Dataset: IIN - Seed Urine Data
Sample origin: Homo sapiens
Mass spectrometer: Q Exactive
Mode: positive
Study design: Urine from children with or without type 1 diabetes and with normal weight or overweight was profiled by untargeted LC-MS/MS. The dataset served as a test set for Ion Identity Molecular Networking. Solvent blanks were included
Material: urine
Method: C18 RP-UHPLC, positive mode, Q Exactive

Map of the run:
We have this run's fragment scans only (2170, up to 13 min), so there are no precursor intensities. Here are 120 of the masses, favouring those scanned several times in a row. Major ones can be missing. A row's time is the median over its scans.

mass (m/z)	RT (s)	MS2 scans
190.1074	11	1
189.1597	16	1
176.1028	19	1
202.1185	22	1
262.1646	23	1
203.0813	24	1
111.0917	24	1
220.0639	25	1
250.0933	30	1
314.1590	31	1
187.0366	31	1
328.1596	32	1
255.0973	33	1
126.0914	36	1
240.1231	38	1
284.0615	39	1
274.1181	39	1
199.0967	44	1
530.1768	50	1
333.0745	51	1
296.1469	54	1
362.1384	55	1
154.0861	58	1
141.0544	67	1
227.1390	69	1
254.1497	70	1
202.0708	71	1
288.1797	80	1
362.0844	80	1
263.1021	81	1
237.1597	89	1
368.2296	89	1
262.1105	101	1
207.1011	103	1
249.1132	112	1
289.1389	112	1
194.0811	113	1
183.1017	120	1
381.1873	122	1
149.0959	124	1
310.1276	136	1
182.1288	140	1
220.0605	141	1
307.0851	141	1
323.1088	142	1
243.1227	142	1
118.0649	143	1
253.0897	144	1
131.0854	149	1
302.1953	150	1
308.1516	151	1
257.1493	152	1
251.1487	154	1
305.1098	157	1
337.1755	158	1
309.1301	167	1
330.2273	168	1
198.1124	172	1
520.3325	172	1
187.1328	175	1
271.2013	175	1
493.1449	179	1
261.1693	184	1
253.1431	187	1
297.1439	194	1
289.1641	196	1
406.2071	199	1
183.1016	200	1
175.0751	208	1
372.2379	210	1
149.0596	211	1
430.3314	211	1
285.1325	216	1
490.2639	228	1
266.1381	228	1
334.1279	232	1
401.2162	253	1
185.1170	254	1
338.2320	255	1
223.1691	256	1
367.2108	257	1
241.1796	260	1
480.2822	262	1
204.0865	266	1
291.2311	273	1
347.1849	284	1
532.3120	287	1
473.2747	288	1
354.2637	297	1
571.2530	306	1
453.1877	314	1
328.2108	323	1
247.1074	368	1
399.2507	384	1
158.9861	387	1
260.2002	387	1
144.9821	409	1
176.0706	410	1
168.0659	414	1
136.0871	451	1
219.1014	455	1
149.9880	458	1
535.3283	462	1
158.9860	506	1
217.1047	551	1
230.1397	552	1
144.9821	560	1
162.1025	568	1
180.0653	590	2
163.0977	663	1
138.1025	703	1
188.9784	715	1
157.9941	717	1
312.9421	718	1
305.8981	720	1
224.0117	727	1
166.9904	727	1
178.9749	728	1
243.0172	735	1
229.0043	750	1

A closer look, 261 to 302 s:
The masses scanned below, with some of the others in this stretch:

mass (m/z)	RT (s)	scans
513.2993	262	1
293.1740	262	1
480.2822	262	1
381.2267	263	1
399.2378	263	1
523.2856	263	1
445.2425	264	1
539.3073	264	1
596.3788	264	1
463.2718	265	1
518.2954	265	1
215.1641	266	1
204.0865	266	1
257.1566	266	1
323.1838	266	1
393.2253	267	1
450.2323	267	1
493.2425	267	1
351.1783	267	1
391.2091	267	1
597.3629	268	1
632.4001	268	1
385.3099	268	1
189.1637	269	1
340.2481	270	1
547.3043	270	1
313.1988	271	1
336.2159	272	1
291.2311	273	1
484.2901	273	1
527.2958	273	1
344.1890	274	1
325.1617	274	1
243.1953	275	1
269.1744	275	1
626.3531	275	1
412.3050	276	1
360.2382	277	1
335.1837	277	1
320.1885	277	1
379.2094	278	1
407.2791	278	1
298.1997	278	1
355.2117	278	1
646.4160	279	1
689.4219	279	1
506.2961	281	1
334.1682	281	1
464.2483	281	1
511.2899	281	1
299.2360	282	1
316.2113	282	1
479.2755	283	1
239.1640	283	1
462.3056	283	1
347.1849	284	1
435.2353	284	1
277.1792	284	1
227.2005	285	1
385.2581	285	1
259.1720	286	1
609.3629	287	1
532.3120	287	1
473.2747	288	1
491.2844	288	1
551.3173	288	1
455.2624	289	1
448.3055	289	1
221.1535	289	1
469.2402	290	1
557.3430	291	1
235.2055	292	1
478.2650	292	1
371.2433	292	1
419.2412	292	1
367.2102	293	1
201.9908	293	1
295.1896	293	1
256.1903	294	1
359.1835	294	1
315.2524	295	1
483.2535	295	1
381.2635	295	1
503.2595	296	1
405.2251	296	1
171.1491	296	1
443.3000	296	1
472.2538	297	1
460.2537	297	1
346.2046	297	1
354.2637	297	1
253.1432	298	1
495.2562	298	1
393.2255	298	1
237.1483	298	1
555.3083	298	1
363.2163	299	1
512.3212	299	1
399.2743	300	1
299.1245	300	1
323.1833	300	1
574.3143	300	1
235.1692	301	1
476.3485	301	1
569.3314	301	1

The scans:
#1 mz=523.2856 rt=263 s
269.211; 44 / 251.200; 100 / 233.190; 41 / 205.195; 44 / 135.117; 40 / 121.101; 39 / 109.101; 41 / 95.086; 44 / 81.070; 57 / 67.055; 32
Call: Ion C23H43N2O11+, likely [M+NH4]+ of C23H39NO11; structure open.
Peak assignments:
- 67.055: C5H7+
- 81.070: C6H9+
- 95.086: C7H11+
- 109.101: C8H13+
- 121.101: C9H13+
- 135.117: C10H15+
- 205.195: C15H25+
- 233.190: C16H25O+
- 251.200: C16H27O2+
- 269.211: C16H29O3+

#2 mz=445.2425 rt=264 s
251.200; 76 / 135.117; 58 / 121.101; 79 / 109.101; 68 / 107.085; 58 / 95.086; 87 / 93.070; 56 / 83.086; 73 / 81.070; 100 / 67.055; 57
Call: Composition C22H37O9+; not identified further. A better scan would help confirm this.
Peak assignments:
- 67.055: C5H7+
- 81.070: C6H9+
- 83.086: C6H11+
- 93.070: C7H9+
- 95.086: C7H11+
- 107.085: C8H11+
- 109.101: C8H13+
- 121.101: C9H13+
- 135.117: C10H15+
- 251.200: C16H27O2+

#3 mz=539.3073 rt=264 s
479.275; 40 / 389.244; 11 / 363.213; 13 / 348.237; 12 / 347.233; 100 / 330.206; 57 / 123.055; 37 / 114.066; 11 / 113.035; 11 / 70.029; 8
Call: Low-mass fragments fit 113.035 C4H5N2O2+, 70.029 C3H4NO+. Candidate ion formulas, none certain: C26H43N4O8+ 0.23.

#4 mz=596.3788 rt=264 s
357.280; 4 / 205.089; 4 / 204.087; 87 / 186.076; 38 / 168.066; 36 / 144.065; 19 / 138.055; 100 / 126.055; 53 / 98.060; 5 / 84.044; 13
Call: [M+H]+ of C32H53NO9; a weak lead is CC(=O)NC1C(OC2CC3C4CCC(C(C)CCC(=O)O)C4(C)CCC3C3(C)CCC(O)CC23)OC(CO)C(O)C1O or something close to it. Class: Steroids and steroid derivatives.
Candidates for C32H53NO9 [M+H]+, with the chance of each:
- CC(=O)NC1C(OC2CC3C4CCC(C(C)CCC(=O)O)C4(C)CCC3C3(C)CCC(O)CC23)OC(CO)C(O)C1O 0.11
- CC(=O)NC1C(OC2CCC3(C)C(C2)CC(O)C2C3CCC3(C)C(C(C)CCC(=O)O)CCC23)OC(CO)C(O)C1O 0.08
- CC(=O)NC1C(OC2CC3CC(O)CCC3(C)C3CCC4(C)C(C(C)CCC(=O)O)CCC4C23)OC(CO)C(O)C1O 0.05
- CC(=O)NC1C(OC2CCC3(C)C(CCC4C3CC(O)C3(C)C(C(C)CCC(=O)O)CCC43)C2)OC(CO)C(O)C1O 0.05
- CC(=O)NC1C(OC2CCC3(C)C(C2)C(O)CC2C4CCC(C(C)CCC(=O)O)C4(C)CCC23)OC(CO)C(O)C1O 0.04
- other 0.67
Peak assignments:
- 84.044: C4H6NO+
- 98.060: C5H8NO+
- 126.055: C6H8NO2+
- 138.055: C7H8NO2+
- 144.065: C6H10NO3+
- 168.066: C8H10NO3+
- 186.076: C8H12NO4+
- 204.087: C8H14NO5+
- 357.280: C24H37O2+

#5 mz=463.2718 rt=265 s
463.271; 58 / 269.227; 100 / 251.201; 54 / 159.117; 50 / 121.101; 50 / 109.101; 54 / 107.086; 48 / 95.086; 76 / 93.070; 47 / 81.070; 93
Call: Best ion formula, uncertain: C26H39O7+.
Peak assignments:
- 81.070: C6H9+
- 93.070: C7H9+
- 95.086: C7H11+
- 107.086: C8H11+
- 109.101: C8H13+
- 121.101: C9H13+
- 159.117: C12H15+
- 251.201: C16H27O2+
- 269.227: C20H29+
- 463.271: C26H39O7+ precursor

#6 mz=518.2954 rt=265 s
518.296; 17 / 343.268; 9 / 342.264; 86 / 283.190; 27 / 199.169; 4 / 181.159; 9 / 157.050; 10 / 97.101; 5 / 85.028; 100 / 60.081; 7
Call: Precursor loses C6H8O6 to 342.264. Candidate ion formulas, none certain: C25H44NO10+ 0.74. If C25H44NO10+: fragments: 342.264 C19H36NO4+, 283.190 C16H27O4+, 199.169 C12H23O2+, 181.159 C12H21O+, 157.050 C7H9O4+, 97.101 C7H13+, 85.028 C4H5O2+.

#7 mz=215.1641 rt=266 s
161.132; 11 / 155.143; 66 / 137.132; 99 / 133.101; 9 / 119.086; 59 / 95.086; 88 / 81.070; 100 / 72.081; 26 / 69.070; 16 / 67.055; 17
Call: Ion C12H23O3+, likely [M+H]+ of C12H22O3; structure open.
Peak assignments:
- 67.055: C5H7+
- 69.070: C5H9+
- 81.070: C6H9+
- 95.086: C7H11+
- 119.086: C9H11+
- 133.101: C10H13+
- 137.132: C10H17+ (loss of C2H6O3)
- 155.143: C10H19O+ (loss of C2H4O2)
- 161.132: C12H17+ (loss of 3 H2O)

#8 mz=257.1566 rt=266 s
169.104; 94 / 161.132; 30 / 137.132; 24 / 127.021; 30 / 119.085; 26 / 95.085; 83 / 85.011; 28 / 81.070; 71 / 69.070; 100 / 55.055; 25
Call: Best ion formula, uncertain: C14H25O2S+.
Peak assignments:
- 55.055: C4H7+
- 69.070: C5H9+
- 81.070: C6H9+
- 85.011: C4H5S+
- 95.085: C7H11+
- 119.085: C9H11+
- 127.021: C6H7OS+
- 137.132: C10H17+
- 161.132: C12H17+
- 169.104: C10H17S+ (loss of C4H8O2)

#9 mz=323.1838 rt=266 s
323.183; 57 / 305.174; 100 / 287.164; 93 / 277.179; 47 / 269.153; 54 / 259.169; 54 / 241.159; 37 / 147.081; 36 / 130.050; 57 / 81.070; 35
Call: Precursor loses H2O to 305.174, 2 H2O to 287.164, 3 H2O to 269.153, CH2O2 + H2O to 259.169. Low-mass fragments fit 130.050 C5H8NO3+, 81.070 C6H9+.

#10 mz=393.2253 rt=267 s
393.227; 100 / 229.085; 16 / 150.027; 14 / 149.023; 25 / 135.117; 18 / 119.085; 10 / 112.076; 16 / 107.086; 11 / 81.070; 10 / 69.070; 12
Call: Best ion formula, uncertain: C20H34NaO6+. This ion alone may not settle the call.
Peak assignments:
- 69.070: C5H9+
- 81.070: C6H9+
- 107.086: C8H11+
- 119.085: C9H11+
- 135.117: C10H15+
- 149.023: C8H5O3+
- 393.227: C20H34NaO6+ precursor

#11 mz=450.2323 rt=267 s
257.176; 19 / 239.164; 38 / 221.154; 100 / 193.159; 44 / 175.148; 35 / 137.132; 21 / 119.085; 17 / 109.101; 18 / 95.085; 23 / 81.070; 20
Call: Best ion formula, uncertain: C20H36NO10+. This ion alone may not settle the call.
Peak assignments:
- 81.070: C6H9+
- 95.085: C7H11+
- 109.101: C8H13+
- 119.085: C9H11+
- 137.132: C10H17+
- 175.148: C13H19+
- 193.159: C13H21O+
- 221.154: C14H21O2+
- 239.164: C14H23O3+
- 257.176: C14H25O4+

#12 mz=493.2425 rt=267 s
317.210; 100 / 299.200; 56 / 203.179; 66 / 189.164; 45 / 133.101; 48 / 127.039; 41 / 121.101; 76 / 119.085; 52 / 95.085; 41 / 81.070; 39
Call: Best ion formula, uncertain: C26H37O9+.
Peak assignments:
- 81.070: C6H9+
- 95.085: C7H11+
- 119.085: C9H11+
- 121.101: C9H13+
- 127.039: C6H7O3+
- 133.101: C10H13+
- 189.164: C14H21+
- 203.179: C15H23+
- 299.200: C20H27O2+
- 317.210: C20H29O3+

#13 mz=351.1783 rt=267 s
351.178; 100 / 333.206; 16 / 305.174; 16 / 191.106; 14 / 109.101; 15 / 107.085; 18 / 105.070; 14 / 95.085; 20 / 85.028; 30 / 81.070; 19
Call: Best ion formula, uncertain: C17H28NaO6+. This ion alone may not settle the call.
Peak assignments:
- 81.070: C6H9+
- 85.028: C4H5O2+
- 95.085: C7H11+
- 105.070: C8H9+
- 107.085: C8H11+
- 109.101: C8H13+
- 191.106: C12H15O2+
- 305.174: C16H26NaO4+ (loss of CH2O2)
- 351.178: C17H28NaO6+ precursor

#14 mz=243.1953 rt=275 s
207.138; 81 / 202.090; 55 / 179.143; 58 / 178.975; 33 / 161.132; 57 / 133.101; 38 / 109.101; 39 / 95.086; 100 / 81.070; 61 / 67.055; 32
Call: Ion C14H27O3+, likely [M+H]+ of C14H26O3; structure open.
Peak assignments:
- 67.055: C5H7+
- 81.070: C6H9+
- 95.086: C7H11+
- 109.101: C8H13+
- 133.101: C10H13+
- 161.132: C12H17+
- 179.143: C12H19O+

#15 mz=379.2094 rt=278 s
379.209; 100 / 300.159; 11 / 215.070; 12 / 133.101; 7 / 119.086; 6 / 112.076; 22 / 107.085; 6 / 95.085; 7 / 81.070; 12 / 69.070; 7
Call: Low-mass fragments fit 133.101 C10H13+, 119.086 C9H11+, 112.076 C6H10NO+, 107.085 C8H11+, 95.085 C7H11+, 81.070 C6H9+, 69.070 C5H9+.

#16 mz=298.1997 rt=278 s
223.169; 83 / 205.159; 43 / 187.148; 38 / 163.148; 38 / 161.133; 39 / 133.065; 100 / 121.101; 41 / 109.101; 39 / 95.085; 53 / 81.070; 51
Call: Candidate ion formulas, none certain: C16H28NO4+ 0.68. Top candidate: [M+H]+ of C16H27NO4. If C16H28NO4+: peaks explained: 223.169 C14H23O2+, 205.159 C14H21O+, 187.148 C14H19+, 163.148 C12H19+, 161.133 C12H17+, 133.065 C9H9O+, 121.101 C9H13+, 109.101 C8H13+, 95.085 C7H11+, 81.070 C6H9+. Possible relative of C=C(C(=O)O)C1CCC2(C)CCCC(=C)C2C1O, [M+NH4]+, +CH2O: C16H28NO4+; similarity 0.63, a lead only.

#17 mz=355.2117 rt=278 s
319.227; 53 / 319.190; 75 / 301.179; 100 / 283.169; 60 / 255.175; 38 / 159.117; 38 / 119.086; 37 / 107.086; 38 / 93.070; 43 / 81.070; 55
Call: Best ion formula, uncertain: C19H31O6+. A better scan would help confirm this.
Peak assignments:
- 81.070: C6H9+
- 93.070: C7H9+
- 107.086: C8H11+
- 119.086: C9H11+
- 159.117: C12H15+
- 255.175: C18H23O+
- 283.169: C19H23O2+
- 301.179: C19H25O3+ (loss of 3 H2O)
- 319.190: C19H27O4+ (loss of 2 H2O)

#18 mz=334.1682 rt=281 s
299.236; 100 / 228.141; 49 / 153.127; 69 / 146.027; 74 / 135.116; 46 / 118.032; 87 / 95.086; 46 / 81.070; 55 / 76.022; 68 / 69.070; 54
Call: Ion C15H28NO5S+, likely [M+H]+ of C15H27NO5S; structure open. Class: Carboxylic acids and derivatives. A better scan would help confirm this.
Candidates for C15H27NO5S [M+H]+, with the chance of each:
- CCCCCCCC(CC(=O)O)SCC(NC(C)=O)C(=O)O (in silico) 0.10
- CCCCCCCC(O)CC(=O)SCC(NC(C)=O)C(=O)O (in silico) 0.03
- other 0.87
Peak assignments:
- 69.070: C5H9+
- 76.022: C2H6NS+
- 81.070: C6H9+
- 95.086: C7H11+
- 118.032: C4H8NOS+
- 135.116: C10H15+
- 146.027: C5H8NO2S+
- 153.127: C10H17O+
- 228.141: C12H22NOS+

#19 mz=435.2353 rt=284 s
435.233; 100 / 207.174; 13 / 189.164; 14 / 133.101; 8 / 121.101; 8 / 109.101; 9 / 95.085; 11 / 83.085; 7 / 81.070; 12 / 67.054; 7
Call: Best ion formula, uncertain: C22H36NaO7+.
Peak assignments:
- 67.054: C5H7+
- 81.070: C6H9+
- 83.085: C6H11+
- 95.085: C7H11+
- 109.101: C8H13+
- 121.101: C9H13+
- 133.101: C10H13+
- 189.164: C14H21+
- 207.174: C14H23O+
- 435.233: C22H36NaO7+ precursor

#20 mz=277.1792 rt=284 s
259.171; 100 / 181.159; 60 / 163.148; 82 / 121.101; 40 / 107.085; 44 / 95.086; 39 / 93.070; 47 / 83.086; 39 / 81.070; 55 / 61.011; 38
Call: Best ion formula, uncertain: C17H25O3+.
Peak assignments:
- 81.070: C6H9+
- 83.086: C6H11+
- 93.070: C7H9+
- 95.086: C7H11+
- 107.085: C8H11+
- 121.101: C9H13+
- 163.148: C12H19+
- 181.159: C12H21O+ (loss of C5H4O2)

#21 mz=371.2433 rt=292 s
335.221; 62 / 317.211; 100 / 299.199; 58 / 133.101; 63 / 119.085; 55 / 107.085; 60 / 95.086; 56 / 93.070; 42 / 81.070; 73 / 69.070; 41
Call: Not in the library, but it fragments like a known compound (CC1CCC2(CO)C(C(=O)O)=CCCC2C1(C)CCC(CO)CCO) offset by +15.9949 = +O. (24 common, 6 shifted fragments) Formula C20H34O6, [M+H]+. The formula is firmer than the structure.
Peak assignments:
- 69.070: C5H9+
- 81.070: C6H9+
- 93.070: C7H9+
- 95.086: C7H11+
- 107.085: C8H11+
- 119.085: C9H11+
- 133.101: C10H13+
- 299.199: C20H27O2+
- 317.211: C20H29O3+ (loss of 3 H2O)
- 335.221: C20H31O4+ (loss of 2 H2O)

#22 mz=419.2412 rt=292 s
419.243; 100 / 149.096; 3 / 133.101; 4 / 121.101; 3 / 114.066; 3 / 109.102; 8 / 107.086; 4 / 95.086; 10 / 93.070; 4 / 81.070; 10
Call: Best ion formula, uncertain: C22H36NaO6+. This ion alone may not settle the call.
Peak assignments:
- 81.070: C6H9+
- 93.070: C7H9+
- 95.086: C7H11+
- 107.086: C8H11+
- 109.102: C8H13+
- 121.101: C9H13+
- 133.101: C10H13+
- 149.096: C10H13O+
- 419.243: C22H36NaO6+ precursor

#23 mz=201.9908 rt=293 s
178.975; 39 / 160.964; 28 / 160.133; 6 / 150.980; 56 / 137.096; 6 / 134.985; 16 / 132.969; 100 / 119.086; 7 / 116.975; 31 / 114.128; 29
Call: Reads as inorganic or metal-containing ion.

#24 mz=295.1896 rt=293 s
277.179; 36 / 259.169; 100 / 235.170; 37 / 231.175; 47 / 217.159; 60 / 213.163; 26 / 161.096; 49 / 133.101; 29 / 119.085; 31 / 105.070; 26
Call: Composition C17H27O4+; not identified further.
Peak assignments:
- 105.070: C8H9+
- 119.085: C9H11+
- 133.101: C10H13+
- 161.096: C11H13O+
- 213.163: C16H21+
- 217.159: C15H21O+ (loss of C2H6O3)
- 231.175: C16H23O+ (loss of CH2O2 + H2O)
- 235.170: C15H23O2+ (loss of C2H4O2)
- 259.169: C17H23O2+ (loss of 2 H2O)
- 277.179: C17H25O3+ (loss of H2O)

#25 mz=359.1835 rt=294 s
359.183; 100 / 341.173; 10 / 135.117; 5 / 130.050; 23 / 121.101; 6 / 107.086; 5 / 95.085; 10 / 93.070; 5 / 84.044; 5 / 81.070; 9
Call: Ion C19H28NaO5+, likely [M+Na]+ of C19H28O5; structure open.
Peak assignments:
- 81.070: C6H9+
- 93.070: C7H9+
- 95.085: C7H11+
- 107.086: C8H11+
- 121.101: C9H13+
- 135.117: C10H15+
- 341.173: C19H26NaO4+ (loss of H2O)
- 359.183: C19H28NaO5+ precursor

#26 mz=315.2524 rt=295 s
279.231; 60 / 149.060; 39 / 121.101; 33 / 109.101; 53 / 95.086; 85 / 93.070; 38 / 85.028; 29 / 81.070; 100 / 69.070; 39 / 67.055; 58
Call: A weak lead: FA 18:1;O2, C18H34O4, [M+H]+.
Peak assignments:
- 67.055: C5H7+
- 69.070: C5H9+
- 81.070: C6H9+
- 85.028: C4H5O2+
- 93.070: C7H9+
- 95.086: C7H11+
- 109.101: C8H13+
- 121.101: C9H13+
- 279.231: C18H31O2+ (loss of 2 H2O)

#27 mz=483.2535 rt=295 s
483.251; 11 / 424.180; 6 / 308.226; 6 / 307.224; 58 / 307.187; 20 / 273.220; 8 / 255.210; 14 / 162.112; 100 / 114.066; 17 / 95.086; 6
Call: Low-mass fragments fit 95.086 C7H11+.

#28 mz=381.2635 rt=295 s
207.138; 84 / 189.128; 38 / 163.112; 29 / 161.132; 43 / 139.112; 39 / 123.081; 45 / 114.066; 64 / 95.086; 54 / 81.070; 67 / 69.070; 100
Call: Composition C22H37O5+; not identified further.
Peak assignments:
- 69.070: C5H9+
- 81.070: C6H9+
- 95.086: C7H11+
- 123.081: C8H11O+
- 139.112: C9H15O+
- 161.132: C12H17+
- 163.112: C11H15O+
- 189.128: C13H17O+
- 207.138: C13H19O2+

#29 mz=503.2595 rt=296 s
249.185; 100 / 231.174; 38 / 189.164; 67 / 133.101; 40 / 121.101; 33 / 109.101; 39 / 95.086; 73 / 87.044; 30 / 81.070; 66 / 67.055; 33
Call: Low-mass fragments fit 133.101 C10H13+, 121.101 C9H13+, 109.101 C8H13+, 95.086 C7H11+, 87.044 C4H7O2+, 81.070 C6H9+, 67.055 C5H7+. Candidate ion formulas, none certain: C23H39N2O10+ 0.42. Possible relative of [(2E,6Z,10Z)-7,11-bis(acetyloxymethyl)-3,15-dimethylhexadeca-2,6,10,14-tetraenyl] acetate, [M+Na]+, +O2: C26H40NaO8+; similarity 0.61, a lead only.

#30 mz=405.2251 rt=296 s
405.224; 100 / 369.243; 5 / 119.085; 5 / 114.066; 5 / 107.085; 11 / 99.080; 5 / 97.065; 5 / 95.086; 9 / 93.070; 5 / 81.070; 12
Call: Best ion formula, uncertain: C21H34NaO6+. This ion alone may not settle the call.
Peak assignments:
- 81.070: C6H9+
- 93.070: C7H9+
- 95.086: C7H11+
- 97.065: C6H9O+
- 99.080: C6H11O+
- 107.085: C8H11+
- 119.085: C9H11+
- 405.224: C21H34NaO6+ precursor

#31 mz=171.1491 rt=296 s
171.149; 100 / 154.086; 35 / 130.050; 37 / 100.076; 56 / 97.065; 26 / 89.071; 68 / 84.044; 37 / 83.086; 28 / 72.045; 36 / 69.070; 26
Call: Best ion formula, uncertain: C9H19N2O+.
Peak assignments:
- 69.070: C5H9+
- 72.045: C3H6NO+ (loss of C6H13N)
- 83.086: C6H11+ (loss of C3H8N2O)
- 84.044: C4H6NO+ (loss of C5H13N)
- 89.071: C3H9N2O+ (loss of C6H10)
- 97.065: C6H9O+ (loss of C3H10N2)
- 100.076: C5H10NO+ (loss of C4H9N)
- 171.149: C9H19N2O+ precursor

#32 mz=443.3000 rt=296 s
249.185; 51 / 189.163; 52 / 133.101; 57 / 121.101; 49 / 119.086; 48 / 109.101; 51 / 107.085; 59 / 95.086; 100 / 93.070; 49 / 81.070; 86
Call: Candidate ion formulas, none certain: C24H43O7+ 0.80. Top candidate: [M+H]+ of C24H42O7. If C24H43O7+: peaks explained: 249.185 C16H25O2+, 189.163 C14H21+, 133.101 C10H13+, 121.101 C9H13+, 119.086 C9H11+, 109.101 C8H13+, 107.085 C8H11+, 95.086 C7H11+, 93.070 C7H9+, 81.070 C6H9+.

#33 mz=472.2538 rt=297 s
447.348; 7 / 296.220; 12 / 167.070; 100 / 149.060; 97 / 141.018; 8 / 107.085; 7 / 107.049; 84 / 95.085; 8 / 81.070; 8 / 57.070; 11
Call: Ion C23H38NO9+, likely [M+NH4]+ of C23H34O9; structure open.
Candidates for C23H34O9 [M+NH4]+, with the chance of each:
- CC(C)(C)c1cc(CCC(=O)OC2OC(C(=O)O)C(O)C(O)C2O)cc(C(C)(C)C)c1O (in silico) 0.19
- other 0.81
Peak assignments:
- 57.070: C4H9+
- 81.070: C6H9+
- 95.085: C7H11+
- 107.049: C7H7O+
- 107.085: C8H11+
- 141.018: C6H5O4+
- 149.060: C9H9O2+
- 167.070: C9H11O3+
- 296.220: C17H30NO3+

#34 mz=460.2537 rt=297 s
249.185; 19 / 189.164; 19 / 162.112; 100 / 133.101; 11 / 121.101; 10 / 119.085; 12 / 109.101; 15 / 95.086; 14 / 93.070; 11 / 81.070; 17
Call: Composition C22H38NO9+; not identified further. A better scan would help confirm this.
Peak assignments:
- 81.070: C6H9+
- 93.070: C7H9+
- 95.086: C7H11+
- 109.101: C8H13+
- 119.085: C9H11+
- 121.101: C9H13+
- 133.101: C10H13+
- 162.112: C7H16NO3+
- 189.164: C14H21+
- 249.185: C16H25O2+

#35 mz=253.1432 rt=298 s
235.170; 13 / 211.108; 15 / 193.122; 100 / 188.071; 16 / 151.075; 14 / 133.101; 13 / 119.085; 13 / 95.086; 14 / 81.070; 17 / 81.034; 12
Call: Ion C14H21O4+, likely [M+H]+ of C14H20O4; structure open.
Peak assignments:
- 81.034: C5H5O+
- 81.070: C6H9+
- 95.086: C7H11+
- 119.085: C9H11+
- 133.101: C10H13+
- 151.075: C9H11O2+
- 193.122: C12H17O2+ (loss of C2H4O2)

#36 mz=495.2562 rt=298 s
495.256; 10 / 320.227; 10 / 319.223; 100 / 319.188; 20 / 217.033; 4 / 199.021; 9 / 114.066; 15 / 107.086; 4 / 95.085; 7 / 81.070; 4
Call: Ion C24H40NaO9+, likely [M+Na]+ of C24H40O9; structure open.
Peak assignments:
- 95.085: C7H11+
- 199.021: C6H8NaO6+
- 319.188: C17H28NaO4+
- 319.223: C18H32NaO3+
- 495.256: C24H40NaO9+ precursor

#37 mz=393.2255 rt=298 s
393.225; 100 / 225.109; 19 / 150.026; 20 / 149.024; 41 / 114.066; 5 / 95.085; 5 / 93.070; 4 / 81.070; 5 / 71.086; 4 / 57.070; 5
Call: Ion C20H34NaO6+, likely [M+Na]+ of C20H34O6; structure open.
Peak assignments:
- 57.070: C4H9+
- 71.086: C5H11+
- 81.070: C6H9+
- 93.070: C7H9+
- 95.085: C7H11+
- 149.024: C8H5O3+
- 225.109: C10H18NaO4+
- 393.225: C20H34NaO6+ precursor

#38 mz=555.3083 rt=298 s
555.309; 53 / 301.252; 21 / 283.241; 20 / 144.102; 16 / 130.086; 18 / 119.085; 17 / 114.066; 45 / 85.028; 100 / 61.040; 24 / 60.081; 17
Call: Low-mass fragments fit 144.102 C7H14NO2+, 119.085 C9H11+, 85.028 C4H5O2+, 60.081 C3H10N+.

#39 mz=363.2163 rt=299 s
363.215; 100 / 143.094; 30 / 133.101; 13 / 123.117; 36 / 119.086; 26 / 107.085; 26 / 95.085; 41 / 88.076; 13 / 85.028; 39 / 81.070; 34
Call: Low-mass fragments fit 133.101 C10H13+, 123.117 C9H15+, 119.086 C9H11+, 107.085 C8H11+, 95.085 C7H11+, 88.076 C4H10NO+, 85.028 C4H5O2+, 81.070 C6H9+.

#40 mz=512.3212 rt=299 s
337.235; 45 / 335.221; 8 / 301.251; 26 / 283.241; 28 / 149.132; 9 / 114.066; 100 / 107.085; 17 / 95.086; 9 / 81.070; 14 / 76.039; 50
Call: Composition C27H46NO8+; not identified further. A better scan would help confirm this.

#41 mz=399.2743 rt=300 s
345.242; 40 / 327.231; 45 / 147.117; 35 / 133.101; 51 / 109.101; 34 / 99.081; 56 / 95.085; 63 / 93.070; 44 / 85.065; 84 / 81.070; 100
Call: Ion C22H39O6+, likely [M+H]+ of C22H38O6; structure open.
Peak assignments:
- 81.070: C6H9+
- 85.065: C5H9O+
- 93.070: C7H9+
- 95.085: C7H11+
- 99.081: C6H11O+
- 109.101: C8H13+
- 133.101: C10H13+
- 147.117: C11H15+
- 327.231: C22H31O2+
- 345.242: C22H33O3+ (loss of 3 H2O)

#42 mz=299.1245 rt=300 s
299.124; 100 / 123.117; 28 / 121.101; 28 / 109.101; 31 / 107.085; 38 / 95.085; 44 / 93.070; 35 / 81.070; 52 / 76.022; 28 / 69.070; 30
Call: Best ion formula, uncertain: C16H20NaO4+. This ion alone may not settle the call.
Peak assignments:
- 69.070: C5H9+
- 81.070: C6H9+
- 93.070: C7H9+
- 95.085: C7H11+
- 107.085: C8H11+
- 109.101: C8H13+
- 121.101: C9H13+
- 123.117: C9H15+
- 299.124: C16H20NaO4+ precursor

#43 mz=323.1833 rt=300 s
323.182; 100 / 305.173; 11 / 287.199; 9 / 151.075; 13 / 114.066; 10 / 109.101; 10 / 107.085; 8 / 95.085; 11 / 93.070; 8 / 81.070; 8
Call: Precursor loses H2O to 305.173. Candidate ion formulas, none certain: C18H27O5+ 0.63; C14H23N6O3+ 0.20; C16H28NaO5+ 0.16. If C18H27O5+: fragments: 305.173 C18H25O4+, 151.075 C9H11O2+, 109.101 C8H13+, 107.085 C8H11+, 95.085 C7H11+, 93.070 C7H9+, 81.070 C6H9+. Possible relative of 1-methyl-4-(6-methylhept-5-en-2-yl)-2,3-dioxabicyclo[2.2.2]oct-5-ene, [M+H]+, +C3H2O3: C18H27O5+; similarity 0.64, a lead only.

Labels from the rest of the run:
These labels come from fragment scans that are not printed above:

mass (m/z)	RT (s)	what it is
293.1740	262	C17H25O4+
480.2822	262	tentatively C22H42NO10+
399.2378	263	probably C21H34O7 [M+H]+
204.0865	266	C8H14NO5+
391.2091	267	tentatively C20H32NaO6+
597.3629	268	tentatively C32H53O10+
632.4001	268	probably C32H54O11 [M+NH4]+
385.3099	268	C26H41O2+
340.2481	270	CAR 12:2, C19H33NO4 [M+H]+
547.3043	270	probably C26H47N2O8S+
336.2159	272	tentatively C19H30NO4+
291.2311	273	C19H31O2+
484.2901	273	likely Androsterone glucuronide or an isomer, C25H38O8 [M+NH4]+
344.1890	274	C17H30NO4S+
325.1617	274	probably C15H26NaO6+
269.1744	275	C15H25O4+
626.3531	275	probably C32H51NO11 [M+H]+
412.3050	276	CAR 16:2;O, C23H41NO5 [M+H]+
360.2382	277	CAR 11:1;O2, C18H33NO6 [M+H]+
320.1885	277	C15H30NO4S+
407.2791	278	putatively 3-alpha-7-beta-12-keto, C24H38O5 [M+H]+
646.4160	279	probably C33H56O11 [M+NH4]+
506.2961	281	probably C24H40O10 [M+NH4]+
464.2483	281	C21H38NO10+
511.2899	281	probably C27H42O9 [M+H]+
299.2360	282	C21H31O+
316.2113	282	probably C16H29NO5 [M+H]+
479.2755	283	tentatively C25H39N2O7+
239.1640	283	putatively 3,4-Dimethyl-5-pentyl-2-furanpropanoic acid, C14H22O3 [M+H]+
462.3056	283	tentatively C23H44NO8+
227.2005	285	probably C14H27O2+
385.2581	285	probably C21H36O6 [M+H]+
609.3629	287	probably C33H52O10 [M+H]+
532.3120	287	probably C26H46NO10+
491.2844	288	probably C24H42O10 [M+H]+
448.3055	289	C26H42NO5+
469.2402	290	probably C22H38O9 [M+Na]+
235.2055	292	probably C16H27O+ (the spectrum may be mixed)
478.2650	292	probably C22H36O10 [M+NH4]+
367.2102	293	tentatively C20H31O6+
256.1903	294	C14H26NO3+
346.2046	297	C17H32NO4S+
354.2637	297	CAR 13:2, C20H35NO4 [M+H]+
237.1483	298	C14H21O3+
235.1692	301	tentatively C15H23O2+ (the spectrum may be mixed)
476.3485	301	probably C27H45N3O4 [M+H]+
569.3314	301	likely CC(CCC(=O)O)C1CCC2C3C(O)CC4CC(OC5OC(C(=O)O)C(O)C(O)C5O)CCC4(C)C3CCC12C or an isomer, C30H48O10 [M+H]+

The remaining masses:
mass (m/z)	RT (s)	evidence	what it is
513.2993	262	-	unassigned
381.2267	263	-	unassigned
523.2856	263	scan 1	probably C23H39NO11 [M+NH4]+
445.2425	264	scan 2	probably C22H37O9+
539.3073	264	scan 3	unassigned
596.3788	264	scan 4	tentatively CC(=O)NC1C(OC2CC3C4CCC(C(C)CCC(=O)O)C4(C)CCC3C3(C)CCC(O)CC23)OC(CO)C(O)C1O or an isomer, C32H53NO9 [M+H]+
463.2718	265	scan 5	tentatively C26H39O7+
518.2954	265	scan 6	unassigned
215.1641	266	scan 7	probably C12H22O3 [M+H]+
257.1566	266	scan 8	tentatively C14H25O2S+
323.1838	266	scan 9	unassigned
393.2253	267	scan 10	tentatively C20H34NaO6+
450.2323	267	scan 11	tentatively C20H36NO10+
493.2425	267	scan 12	tentatively C26H37O9+
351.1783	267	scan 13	tentatively C17H28NaO6+
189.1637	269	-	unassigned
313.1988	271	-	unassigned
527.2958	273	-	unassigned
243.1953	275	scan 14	probably C14H26O3 [M+H]+
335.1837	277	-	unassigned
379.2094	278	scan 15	unassigned
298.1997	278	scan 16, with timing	probably [M+H-H2O]+ of the molecule that gives 316.2113 (C16H29NO5)
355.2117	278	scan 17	tentatively C19H31O6+
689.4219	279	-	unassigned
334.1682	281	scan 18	probably C15H27NO5S [M+H]+
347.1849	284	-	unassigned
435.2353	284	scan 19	tentatively C22H36NaO7+
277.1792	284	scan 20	tentatively C17H25O3+
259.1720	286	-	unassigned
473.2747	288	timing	probably [M+H-H2O]+ of the molecule that gives 491.2844 (C24H42O10)
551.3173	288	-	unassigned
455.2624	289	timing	probably [M+H-2H2O]+ of the molecule that gives 491.2844 (C24H42O10)
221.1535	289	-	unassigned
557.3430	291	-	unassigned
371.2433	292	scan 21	probably C20H34O6 [M+H]+
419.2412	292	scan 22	tentatively C22H36NaO6+
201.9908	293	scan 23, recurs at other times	probably an inorganic or metal-containing ion (perhaps background, or a peak's tail)
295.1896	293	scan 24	C17H27O4+
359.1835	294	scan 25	probably C19H28O5 [M+Na]+
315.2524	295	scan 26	tentatively FA 18:1;O2, C18H34O4 [M+H]+
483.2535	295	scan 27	unassigned
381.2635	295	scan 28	C22H37O5+
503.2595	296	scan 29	unassigned
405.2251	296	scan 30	tentatively C21H34NaO6+
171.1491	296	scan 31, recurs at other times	tentatively C9H19N2O+ (perhaps background, or a peak's tail)
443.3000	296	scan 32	unassigned
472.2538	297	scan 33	probably C23H34O9 [M+NH4]+
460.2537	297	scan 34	probably C22H38NO9+
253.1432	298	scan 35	probably C14H20O4 [M+H]+
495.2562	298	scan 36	probably C24H40O9 [M+Na]+
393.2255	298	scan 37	probably C20H34O6 [M+Na]+
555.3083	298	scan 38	unassigned
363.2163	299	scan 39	unassigned
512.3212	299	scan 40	probably C27H46NO8+
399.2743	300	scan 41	probably C22H38O6 [M+H]+
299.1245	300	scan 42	tentatively C16H20NaO4+
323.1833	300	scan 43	unassigned
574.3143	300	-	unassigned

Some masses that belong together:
- At 282 s, 2 masses probably come from one molecule, C16H29NO5: 316.2113 [M+H]+ and 298.1997 [M+H-H2O]+.
- At 288 s, 3 masses probably come from one molecule, C24H42O10: 491.2844 [M+H]+, 473.2747 [M+H-H2O]+ and 455.2624 [M+H-2H2O]+.